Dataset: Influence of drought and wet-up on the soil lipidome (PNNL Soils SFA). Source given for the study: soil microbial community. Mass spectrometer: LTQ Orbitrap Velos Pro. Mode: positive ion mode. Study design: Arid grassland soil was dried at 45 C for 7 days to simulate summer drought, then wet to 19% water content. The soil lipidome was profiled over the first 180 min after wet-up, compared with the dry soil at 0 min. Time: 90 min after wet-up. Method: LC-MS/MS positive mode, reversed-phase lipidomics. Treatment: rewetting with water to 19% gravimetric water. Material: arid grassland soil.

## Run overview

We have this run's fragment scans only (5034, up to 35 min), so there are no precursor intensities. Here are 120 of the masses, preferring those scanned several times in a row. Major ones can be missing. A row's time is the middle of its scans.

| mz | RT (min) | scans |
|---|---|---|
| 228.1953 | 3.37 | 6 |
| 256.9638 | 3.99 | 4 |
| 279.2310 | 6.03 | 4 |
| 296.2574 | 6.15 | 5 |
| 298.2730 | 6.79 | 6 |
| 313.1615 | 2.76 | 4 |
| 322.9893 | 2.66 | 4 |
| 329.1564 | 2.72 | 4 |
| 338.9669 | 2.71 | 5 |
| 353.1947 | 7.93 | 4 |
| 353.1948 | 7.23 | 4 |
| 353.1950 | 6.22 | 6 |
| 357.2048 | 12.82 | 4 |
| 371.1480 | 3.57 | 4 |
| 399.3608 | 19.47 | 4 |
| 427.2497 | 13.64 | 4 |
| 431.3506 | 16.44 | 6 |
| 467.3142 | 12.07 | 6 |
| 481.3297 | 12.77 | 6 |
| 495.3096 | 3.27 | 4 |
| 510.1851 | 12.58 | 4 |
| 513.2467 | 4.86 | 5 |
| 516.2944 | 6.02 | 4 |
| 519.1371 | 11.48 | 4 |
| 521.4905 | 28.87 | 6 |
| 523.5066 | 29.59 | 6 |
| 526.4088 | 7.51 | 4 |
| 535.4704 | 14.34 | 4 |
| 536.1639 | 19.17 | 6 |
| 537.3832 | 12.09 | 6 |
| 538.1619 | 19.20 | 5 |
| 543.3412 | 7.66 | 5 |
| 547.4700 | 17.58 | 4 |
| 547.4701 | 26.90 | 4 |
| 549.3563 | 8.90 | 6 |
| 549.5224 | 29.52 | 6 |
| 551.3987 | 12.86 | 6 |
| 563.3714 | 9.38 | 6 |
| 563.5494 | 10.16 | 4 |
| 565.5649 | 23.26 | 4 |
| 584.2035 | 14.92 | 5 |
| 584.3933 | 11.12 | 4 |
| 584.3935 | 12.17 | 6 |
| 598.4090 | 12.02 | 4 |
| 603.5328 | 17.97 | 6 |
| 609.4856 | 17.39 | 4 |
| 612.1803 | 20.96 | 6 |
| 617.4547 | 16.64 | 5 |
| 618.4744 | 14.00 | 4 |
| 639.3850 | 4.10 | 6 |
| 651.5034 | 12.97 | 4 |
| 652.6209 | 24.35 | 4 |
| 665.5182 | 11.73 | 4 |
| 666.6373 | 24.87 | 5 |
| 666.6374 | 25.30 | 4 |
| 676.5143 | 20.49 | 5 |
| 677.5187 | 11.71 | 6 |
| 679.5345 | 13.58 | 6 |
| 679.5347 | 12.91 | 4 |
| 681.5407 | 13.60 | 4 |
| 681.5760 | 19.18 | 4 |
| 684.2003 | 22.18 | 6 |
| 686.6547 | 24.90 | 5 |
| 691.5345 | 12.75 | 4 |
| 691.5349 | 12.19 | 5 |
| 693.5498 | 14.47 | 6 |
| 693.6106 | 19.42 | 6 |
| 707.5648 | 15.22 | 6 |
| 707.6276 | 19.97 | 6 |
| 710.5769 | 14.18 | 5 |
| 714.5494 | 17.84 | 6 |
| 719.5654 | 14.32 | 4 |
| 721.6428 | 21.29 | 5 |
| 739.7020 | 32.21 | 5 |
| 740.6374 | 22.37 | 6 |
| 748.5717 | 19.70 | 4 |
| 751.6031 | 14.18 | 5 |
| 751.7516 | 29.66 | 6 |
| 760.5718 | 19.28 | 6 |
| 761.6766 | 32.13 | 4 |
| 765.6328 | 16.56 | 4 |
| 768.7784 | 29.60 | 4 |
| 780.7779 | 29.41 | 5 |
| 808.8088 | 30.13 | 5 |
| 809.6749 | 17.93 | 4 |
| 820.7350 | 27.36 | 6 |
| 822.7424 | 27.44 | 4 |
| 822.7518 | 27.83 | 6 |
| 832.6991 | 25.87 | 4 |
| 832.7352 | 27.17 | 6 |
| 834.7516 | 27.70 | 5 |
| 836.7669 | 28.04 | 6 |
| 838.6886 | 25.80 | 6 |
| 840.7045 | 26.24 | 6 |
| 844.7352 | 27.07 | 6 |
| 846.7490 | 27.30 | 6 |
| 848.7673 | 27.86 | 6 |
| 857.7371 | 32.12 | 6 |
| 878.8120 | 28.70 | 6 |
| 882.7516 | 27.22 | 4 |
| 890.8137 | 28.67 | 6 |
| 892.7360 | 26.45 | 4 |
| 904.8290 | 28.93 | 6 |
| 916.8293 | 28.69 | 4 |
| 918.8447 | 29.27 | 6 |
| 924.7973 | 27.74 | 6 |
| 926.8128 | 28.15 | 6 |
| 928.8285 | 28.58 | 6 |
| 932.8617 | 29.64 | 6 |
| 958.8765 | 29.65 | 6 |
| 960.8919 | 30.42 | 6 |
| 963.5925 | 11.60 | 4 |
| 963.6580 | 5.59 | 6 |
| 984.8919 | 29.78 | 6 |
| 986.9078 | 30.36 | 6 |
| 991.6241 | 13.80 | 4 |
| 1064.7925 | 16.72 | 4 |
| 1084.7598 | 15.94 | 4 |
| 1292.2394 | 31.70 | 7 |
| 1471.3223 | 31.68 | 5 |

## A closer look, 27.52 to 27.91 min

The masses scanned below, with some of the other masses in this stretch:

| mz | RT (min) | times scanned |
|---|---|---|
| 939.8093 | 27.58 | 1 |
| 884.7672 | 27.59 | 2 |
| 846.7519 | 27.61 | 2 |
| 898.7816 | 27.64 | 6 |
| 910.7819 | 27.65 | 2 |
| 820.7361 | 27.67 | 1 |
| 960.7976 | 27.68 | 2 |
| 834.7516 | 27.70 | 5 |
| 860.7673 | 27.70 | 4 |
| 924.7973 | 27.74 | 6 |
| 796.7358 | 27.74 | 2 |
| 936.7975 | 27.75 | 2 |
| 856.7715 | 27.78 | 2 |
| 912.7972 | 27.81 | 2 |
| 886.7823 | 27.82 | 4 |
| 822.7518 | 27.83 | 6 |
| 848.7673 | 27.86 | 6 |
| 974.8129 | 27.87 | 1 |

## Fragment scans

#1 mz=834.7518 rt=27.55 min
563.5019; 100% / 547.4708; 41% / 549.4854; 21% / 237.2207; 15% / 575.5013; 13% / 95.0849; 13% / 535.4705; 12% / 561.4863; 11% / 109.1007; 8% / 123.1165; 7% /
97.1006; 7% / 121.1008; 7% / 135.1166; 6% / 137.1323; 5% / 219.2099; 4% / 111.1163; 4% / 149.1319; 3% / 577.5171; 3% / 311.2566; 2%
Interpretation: [M+NH4]+ of TG 49:2, C52H96O6 (rule-based lipid annotation). Sum composition; the individual chains are not resolved.
Annotated peaks:
- 95.0849 C7H11+
- 97.1006 C7H13+
- 109.1007 C8H13+
- 111.1163 C8H15+
- 121.1008 C9H13+
- 123.1165 C9H15+
- 135.1166 C10H15+
- 137.1323 C10H17+
- 219.2099 C16H27+
- 237.2207 C16H29O+
- 535.4705 C34H63O4+
- 547.4708 C35H63O4+
- 549.4854 C35H65O4+
- 561.4863 C36H65O4+
- 563.5019 C36H67O4+
- 575.5013 C37H67O4+

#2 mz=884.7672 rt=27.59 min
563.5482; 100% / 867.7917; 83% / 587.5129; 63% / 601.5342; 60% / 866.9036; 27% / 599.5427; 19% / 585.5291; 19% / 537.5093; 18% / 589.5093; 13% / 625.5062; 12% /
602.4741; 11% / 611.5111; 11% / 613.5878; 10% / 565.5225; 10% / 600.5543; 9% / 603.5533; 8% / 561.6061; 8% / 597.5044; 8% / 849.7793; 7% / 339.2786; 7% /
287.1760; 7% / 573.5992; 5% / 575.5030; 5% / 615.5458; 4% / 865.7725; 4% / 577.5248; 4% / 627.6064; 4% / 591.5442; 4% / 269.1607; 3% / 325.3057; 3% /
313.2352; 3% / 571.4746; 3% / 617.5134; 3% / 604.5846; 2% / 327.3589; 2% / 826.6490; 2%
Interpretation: Ion formula probably C56H102NO6+.

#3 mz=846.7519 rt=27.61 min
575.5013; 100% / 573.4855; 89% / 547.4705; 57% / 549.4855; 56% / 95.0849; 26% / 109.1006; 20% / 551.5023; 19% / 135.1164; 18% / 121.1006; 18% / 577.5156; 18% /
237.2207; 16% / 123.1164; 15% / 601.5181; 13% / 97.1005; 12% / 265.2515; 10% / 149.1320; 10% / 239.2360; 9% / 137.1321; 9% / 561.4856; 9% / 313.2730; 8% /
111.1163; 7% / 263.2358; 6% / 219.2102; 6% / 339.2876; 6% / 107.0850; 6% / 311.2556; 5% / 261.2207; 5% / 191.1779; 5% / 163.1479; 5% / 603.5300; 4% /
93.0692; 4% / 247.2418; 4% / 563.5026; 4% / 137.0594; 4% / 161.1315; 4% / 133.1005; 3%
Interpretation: triacylglycerol; TG 50:3; C53H96O6; [M+NH4]+.
Annotated peaks:
- 93.0692 C7H9+
- 95.0849 C7H11+
- 97.1005 C7H13+
- 107.0850 C8H11+
- 109.1006 C8H13+
- 111.1163 C8H15+
- 121.1006 C9H13+
- 123.1164 C9H15+
- 135.1164 C10H15+
- 137.1321 C10H17+
- 149.1320 C11H17+
- 163.1479 C12H19+
- 191.1779 C14H23+
- 219.2102 C16H27+
- 237.2207 C16H29O+
- 239.2360 C16H31O+
- 247.2418 C18H31+
- 261.2207 C18H29O+
- 263.2358 C18H31O+
- 265.2515 C18H33O+
- 313.2730 C19H37O3+
- 339.2876 C21H39O3+
- 547.4705 C35H63O4+
- 549.4855 C35H65O4+
- 551.5023 C35H67O4+
- 561.4856 C36H65O4+
- 573.4855 C37H65O4+
- 575.5013 C37H67O4+
- 577.5156 C37H69O4+
- 601.5181 C39H69O4+
- 603.5300 C39H71O4+

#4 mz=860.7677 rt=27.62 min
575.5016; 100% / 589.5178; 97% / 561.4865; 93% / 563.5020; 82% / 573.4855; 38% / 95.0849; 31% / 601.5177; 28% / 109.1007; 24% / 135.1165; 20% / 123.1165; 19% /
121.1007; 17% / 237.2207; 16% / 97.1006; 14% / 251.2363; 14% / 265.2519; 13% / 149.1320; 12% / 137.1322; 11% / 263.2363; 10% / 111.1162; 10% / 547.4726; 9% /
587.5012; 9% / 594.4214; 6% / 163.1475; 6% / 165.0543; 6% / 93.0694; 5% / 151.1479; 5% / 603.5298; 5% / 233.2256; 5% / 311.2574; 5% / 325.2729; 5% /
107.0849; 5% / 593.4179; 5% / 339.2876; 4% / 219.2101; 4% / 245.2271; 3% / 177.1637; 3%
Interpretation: triacylglycerol; TG 51:3; C54H98O6; [M+NH4]+.
Annotated peaks:
- 93.0694 C7H9+
- 95.0849 C7H11+
- 97.1006 C7H13+
- 107.0849 C8H11+
- 109.1007 C8H13+
- 111.1162 C8H15+
- 121.1007 C9H13+
- 123.1165 C9H15+
- 135.1165 C10H15+
- 137.1322 C10H17+
- 149.1320 C11H17+
- 151.1479 C11H19+
- 163.1475 C12H19+
- 165.0543 C9H9O3+
- 233.2256 C17H29+
- 237.2207 C16H29O+
- 251.2363 C17H31O+
- 263.2363 C18H31O+
- 265.2519 C18H33O+
- 311.2574 C19H35O3+
- 325.2729 C20H37O3+
- 339.2876 C21H39O3+
- 547.4726 C35H63O4+
- 561.4865 C36H65O4+
- 563.5020 C36H67O4+
- 573.4855 C37H65O4+
- 575.5016 C37H67O4+
- 587.5012 C38H67O4+
- 589.5178 C38H69O4+
- 601.5177 C39H69O4+

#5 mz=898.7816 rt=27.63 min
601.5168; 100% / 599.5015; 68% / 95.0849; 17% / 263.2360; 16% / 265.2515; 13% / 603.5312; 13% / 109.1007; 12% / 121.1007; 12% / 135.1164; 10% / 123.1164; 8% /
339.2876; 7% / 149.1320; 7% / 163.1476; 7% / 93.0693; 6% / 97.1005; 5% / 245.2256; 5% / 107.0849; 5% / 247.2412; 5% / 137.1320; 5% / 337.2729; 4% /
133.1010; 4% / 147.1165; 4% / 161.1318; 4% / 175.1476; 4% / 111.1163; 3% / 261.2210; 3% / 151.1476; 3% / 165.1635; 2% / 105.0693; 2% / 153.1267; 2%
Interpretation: triacylglycerol; TG 54:5; C57H100O6; [M+NH4]+.
Annotated peaks:
- 93.0693 C7H9+
- 95.0849 C7H11+
- 97.1005 C7H13+
- 107.0849 C8H11+
- 109.1007 C8H13+
- 121.1007 C9H13+
- 123.1164 C9H15+
- 133.1010 C10H13+
- 135.1164 C10H15+
- 137.1320 C10H17+
- 147.1165 C11H15+
- 149.1320 C11H17+
- 163.1476 C12H19+
- 245.2256 C18H29+
- 247.2412 C18H31+
- 263.2360 C18H31O+
- 265.2515 C18H33O+
- 337.2729 C21H37O3+
- 339.2876 C21H39O3+
- 599.5015 C39H67O4+
- 601.5168 C39H69O4+
- 603.5312 C39H71O4+

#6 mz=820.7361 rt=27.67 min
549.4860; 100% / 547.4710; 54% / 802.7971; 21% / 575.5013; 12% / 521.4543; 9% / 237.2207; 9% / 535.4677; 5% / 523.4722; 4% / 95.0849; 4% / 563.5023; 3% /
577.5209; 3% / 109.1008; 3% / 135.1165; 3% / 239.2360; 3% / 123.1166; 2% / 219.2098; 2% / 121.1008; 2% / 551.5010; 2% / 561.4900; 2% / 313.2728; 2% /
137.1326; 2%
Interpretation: triacylglycerol; TG 48:2; C51H94O6; [M+NH4]+.
Annotated peaks:
- 237.2207 C16H29O+
- 521.4543 C33H61O4+
- 523.4722 C33H63O4+
- 547.4710 C35H63O4+
- 549.4860 C35H65O4+
- 575.5013 C37H67O4+

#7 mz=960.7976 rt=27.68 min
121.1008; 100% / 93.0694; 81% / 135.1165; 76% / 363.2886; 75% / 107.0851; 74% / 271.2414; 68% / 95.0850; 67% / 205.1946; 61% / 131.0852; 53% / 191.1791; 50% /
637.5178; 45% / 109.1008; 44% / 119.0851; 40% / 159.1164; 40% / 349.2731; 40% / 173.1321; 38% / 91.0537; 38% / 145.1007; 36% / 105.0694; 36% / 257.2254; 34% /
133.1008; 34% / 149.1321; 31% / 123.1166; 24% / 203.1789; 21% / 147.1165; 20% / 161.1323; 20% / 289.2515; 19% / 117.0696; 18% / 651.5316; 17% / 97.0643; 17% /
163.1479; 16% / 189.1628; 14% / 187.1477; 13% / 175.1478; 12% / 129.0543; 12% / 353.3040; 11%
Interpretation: Level 3: TG 59:9 | C62H102O6 | [M+NH4]+.
Annotated peaks:
- 91.0537 C7H7+
- 93.0694 C7H9+
- 95.0850 C7H11+
- 97.0643 C6H9O+
- 105.0694 C8H9+
- 107.0851 C8H11+
- 109.1008 C8H13+
- 117.0696 C9H9+
- 119.0851 C9H11+
- 121.1008 C9H13+
- 123.1166 C9H15+
- 129.0543 C6H9O3+
- 131.0852 C10H11+
- 133.1008 C10H13+
- 135.1165 C10H15+
- 145.1007 C11H13+
- 147.1165 C11H15+
- 149.1321 C11H17+
- 159.1164 C12H15+
- 161.1323 C12H17+
- 163.1479 C12H19+
- 173.1321 C13H17+
- 175.1478 C13H19+
- 187.1477 C14H19+
- 189.1628 C14H21+
- 191.1791 C14H23+
- 203.1789 C15H23+
- 205.1946 C15H25+
- 257.2254 C19H29+
- 271.2414 C20H31+
- 289.2515 C20H33O+
- 349.2731 C22H37O3+
- 353.3040 C22H41O3+
- 363.2886 C23H39O3+
- 637.5178 C42H69O4+
- 651.5316 C43H71O4+

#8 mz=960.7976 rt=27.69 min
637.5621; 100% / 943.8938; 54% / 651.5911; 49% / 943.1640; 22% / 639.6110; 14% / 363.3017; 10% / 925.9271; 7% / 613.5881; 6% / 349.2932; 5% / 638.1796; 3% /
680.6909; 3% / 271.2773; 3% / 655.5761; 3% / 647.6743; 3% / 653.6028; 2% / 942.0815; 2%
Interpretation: Ion formula probably C62H106NO6+. Confidence 0.87. Class: Glycerolipids.
Annotated peaks:
- 349.2932 C19H41O5+
- 613.5881 C42H77O2+
- 651.5911 C41H79O5+

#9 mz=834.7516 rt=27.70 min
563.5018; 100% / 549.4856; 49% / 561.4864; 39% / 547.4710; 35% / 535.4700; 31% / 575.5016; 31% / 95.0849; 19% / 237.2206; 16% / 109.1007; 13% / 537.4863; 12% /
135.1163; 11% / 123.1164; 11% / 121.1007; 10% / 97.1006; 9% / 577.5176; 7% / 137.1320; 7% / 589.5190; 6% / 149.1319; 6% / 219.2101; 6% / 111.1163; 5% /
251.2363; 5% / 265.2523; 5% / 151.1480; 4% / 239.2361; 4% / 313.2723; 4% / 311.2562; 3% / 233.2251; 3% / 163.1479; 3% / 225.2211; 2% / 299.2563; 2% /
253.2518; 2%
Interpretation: Lipid: TG 49:2 (C52H96O6, [M+NH4]+).
Annotated peaks:
- 95.0849 C7H11+
- 97.1006 C7H13+
- 109.1007 C8H13+
- 111.1163 C8H15+
- 121.1007 C9H13+
- 123.1164 C9H15+
- 135.1163 C10H15+
- 137.1320 C10H17+
- 149.1319 C11H17+
- 151.1480 C11H19+
- 219.2101 C16H27+
- 237.2206 C16H29O+
- 239.2361 C16H31O+
- 251.2363 C17H31O+
- 265.2523 C18H33O+
- 535.4700 C34H63O4+
- 537.4863 C34H65O4+
- 547.4710 C35H63O4+
- 549.4856 C35H65O4+
- 561.4864 C36H65O4+
- 563.5018 C36H67O4+
- 575.5016 C37H67O4+
- 577.5176 C37H69O4+
- 589.5190 C38H69O4+

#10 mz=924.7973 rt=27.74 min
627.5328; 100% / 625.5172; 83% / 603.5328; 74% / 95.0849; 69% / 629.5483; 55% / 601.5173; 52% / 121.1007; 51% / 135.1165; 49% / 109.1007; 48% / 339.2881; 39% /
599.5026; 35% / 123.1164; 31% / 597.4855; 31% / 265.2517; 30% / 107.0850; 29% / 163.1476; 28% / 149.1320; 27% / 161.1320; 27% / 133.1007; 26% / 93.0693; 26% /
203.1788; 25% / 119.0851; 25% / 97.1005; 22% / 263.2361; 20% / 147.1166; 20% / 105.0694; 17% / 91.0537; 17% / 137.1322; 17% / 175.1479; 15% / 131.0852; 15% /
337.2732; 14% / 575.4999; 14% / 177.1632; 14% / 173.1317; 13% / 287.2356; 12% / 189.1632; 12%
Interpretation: triacylglycerol; TG 56:6; C59H102O6; [M+NH4]+. Only the total of carbons and double bonds is known.
Annotated peaks:
- 91.0537 C7H7+
- 93.0693 C7H9+
- 95.0849 C7H11+
- 97.1005 C7H13+
- 105.0694 C8H9+
- 107.0850 C8H11+
- 109.1007 C8H13+
- 119.0851 C9H11+
- 121.1007 C9H13+
- 123.1164 C9H15+
- 131.0852 C10H11+
- 133.1007 C10H13+
- 135.1165 C10H15+
- 137.1322 C10H17+
- 147.1166 C11H15+
- 149.1320 C11H17+
- 161.1320 C12H17+
- 163.1476 C12H19+
- 173.1317 C13H17+
- 175.1479 C13H19+
- 177.1632 C13H21+
- 189.1632 C14H21+
- 203.1788 C15H23+
- 263.2361 C18H31O+
- 265.2517 C18H33O+
- 287.2356 C20H31O+
- 337.2732 C21H37O3+
- 339.2881 C21H39O3+
- 575.4999 C37H67O4+
- 597.4855 C39H65O4+
- 599.5026 C39H67O4+
- 601.5173 C39H69O4+
- 603.5328 C39H71O4+
- 625.5172 C41H69O4+
- 627.5328 C41H71O4+
- 629.5483 C41H73O4+

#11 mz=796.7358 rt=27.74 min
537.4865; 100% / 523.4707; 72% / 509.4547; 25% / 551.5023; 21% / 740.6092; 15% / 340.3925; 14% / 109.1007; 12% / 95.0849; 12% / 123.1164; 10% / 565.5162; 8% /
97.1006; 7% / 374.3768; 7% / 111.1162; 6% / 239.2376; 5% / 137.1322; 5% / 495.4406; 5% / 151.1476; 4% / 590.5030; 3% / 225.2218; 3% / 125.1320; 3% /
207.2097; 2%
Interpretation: Lipid: TG 46:0 (C49H94O6, [M+NH4]+).
Annotated peaks:
- 95.0849 C7H11+
- 97.1006 C7H13+
- 109.1007 C8H13+
- 111.1162 C8H15+
- 123.1164 C9H15+
- 137.1322 C10H17+
- 151.1476 C11H19+
- 340.3925 C23H50N+
- 374.3768 C26H48N+
- 495.4406 C31H59O4+
- 509.4547 C32H61O4+
- 523.4707 C33H63O4+
- 537.4865 C34H65O4+
- 551.5023 C35H67O4+
- 565.5162 C36H69O4+

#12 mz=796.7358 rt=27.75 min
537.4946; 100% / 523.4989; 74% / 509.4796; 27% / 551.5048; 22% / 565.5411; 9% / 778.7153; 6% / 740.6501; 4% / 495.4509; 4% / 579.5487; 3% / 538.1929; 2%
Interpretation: Composition C49H98NO6+; not identified further. A better scan would help confirm this.

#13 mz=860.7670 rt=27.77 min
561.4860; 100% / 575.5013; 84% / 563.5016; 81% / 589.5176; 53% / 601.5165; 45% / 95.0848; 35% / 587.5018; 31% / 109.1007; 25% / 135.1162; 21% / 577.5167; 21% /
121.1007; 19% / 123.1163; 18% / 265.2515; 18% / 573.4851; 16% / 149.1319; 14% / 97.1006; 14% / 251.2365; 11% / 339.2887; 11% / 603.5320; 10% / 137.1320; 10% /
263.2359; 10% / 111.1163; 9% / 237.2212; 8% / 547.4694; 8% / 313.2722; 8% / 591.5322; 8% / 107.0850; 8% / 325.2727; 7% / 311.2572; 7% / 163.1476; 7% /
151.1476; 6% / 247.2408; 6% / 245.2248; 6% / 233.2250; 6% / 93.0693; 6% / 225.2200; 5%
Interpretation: [M+NH4]+ of TG 51:3, C54H98O6 (rule-based lipid annotation).
Annotated peaks:
- 93.0693 C7H9+
- 95.0848 C7H11+
- 97.1006 C7H13+
- 107.0850 C8H11+
- 109.1007 C8H13+
- 111.1163 C8H15+
- 121.1007 C9H13+
- 123.1163 C9H15+
- 135.1162 C10H15+
- 137.1320 C10H17+
- 149.1319 C11H17+
- 151.1476 C11H19+
- 163.1476 C12H19+
- 225.2200 C15H29O+
- 233.2250 C17H29+
- 237.2212 C16H29O+
- 245.2248 C18H29+
- 247.2408 C18H31+
- 251.2365 C17H31O+
- 263.2359 C18H31O+
- 265.2515 C18H33O+
- 311.2572 C19H35O3+
- 313.2722 C19H37O3+
- 325.2727 C20H37O3+
- 339.2887 C21H39O3+
- 547.4694 C35H63O4+
- 561.4860 C36H65O4+
- 563.5016 C36H67O4+
- 573.4851 C37H65O4+
- 575.5013 C37H67O4+
- 577.5167 C37H69O4+
- 587.5018 C38H67O4+
- 589.5176 C38H69O4+
- 591.5322 C38H71O4+
- 601.5165 C39H69O4+
- 603.5320 C39H71O4+

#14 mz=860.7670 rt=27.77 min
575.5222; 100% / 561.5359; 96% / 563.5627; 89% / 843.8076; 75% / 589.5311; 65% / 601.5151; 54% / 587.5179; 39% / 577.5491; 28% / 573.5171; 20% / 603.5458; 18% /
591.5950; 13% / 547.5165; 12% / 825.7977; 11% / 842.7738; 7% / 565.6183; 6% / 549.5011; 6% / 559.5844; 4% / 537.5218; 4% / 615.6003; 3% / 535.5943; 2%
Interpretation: Ion formula probably C54H102NO6+.

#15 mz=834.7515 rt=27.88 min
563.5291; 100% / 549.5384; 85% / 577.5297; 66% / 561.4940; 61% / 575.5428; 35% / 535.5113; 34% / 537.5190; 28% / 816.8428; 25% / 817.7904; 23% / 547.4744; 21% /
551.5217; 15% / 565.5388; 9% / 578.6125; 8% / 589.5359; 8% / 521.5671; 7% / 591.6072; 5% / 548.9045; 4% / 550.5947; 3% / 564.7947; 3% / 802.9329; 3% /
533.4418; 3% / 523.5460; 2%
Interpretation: Ion formula probably C52H100NO6+.

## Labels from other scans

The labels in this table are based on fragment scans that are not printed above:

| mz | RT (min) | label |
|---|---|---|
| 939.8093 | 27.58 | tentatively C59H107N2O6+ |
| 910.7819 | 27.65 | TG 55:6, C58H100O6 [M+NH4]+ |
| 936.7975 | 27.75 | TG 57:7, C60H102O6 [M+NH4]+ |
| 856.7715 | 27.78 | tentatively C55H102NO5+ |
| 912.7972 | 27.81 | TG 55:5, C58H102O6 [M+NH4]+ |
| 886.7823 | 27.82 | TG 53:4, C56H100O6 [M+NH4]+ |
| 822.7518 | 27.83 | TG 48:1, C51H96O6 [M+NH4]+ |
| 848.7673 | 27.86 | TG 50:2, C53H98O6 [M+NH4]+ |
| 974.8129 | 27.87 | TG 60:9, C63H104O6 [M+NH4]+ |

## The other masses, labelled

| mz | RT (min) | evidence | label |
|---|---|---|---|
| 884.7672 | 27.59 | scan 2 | tentatively C56H102NO6+ |
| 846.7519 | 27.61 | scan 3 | TG 50:3, C53H96O6 [M+NH4]+ |
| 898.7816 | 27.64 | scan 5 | TG 54:5, C57H100O6 [M+NH4]+ |
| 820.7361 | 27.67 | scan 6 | TG 48:2, C51H94O6 [M+NH4]+ |
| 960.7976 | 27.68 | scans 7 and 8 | TG 59:9, C62H102O6 [M+NH4]+ |
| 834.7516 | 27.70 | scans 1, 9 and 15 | TG 49:2, C52H96O6 [M+NH4]+ |
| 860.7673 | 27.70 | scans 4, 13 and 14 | TG 51:3, C54H98O6 [M+NH4]+ |
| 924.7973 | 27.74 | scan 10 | TG 56:6, C59H102O6 [M+NH4]+ |
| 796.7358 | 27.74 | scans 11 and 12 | TG 46:0, C49H94O6 [M+NH4]+ |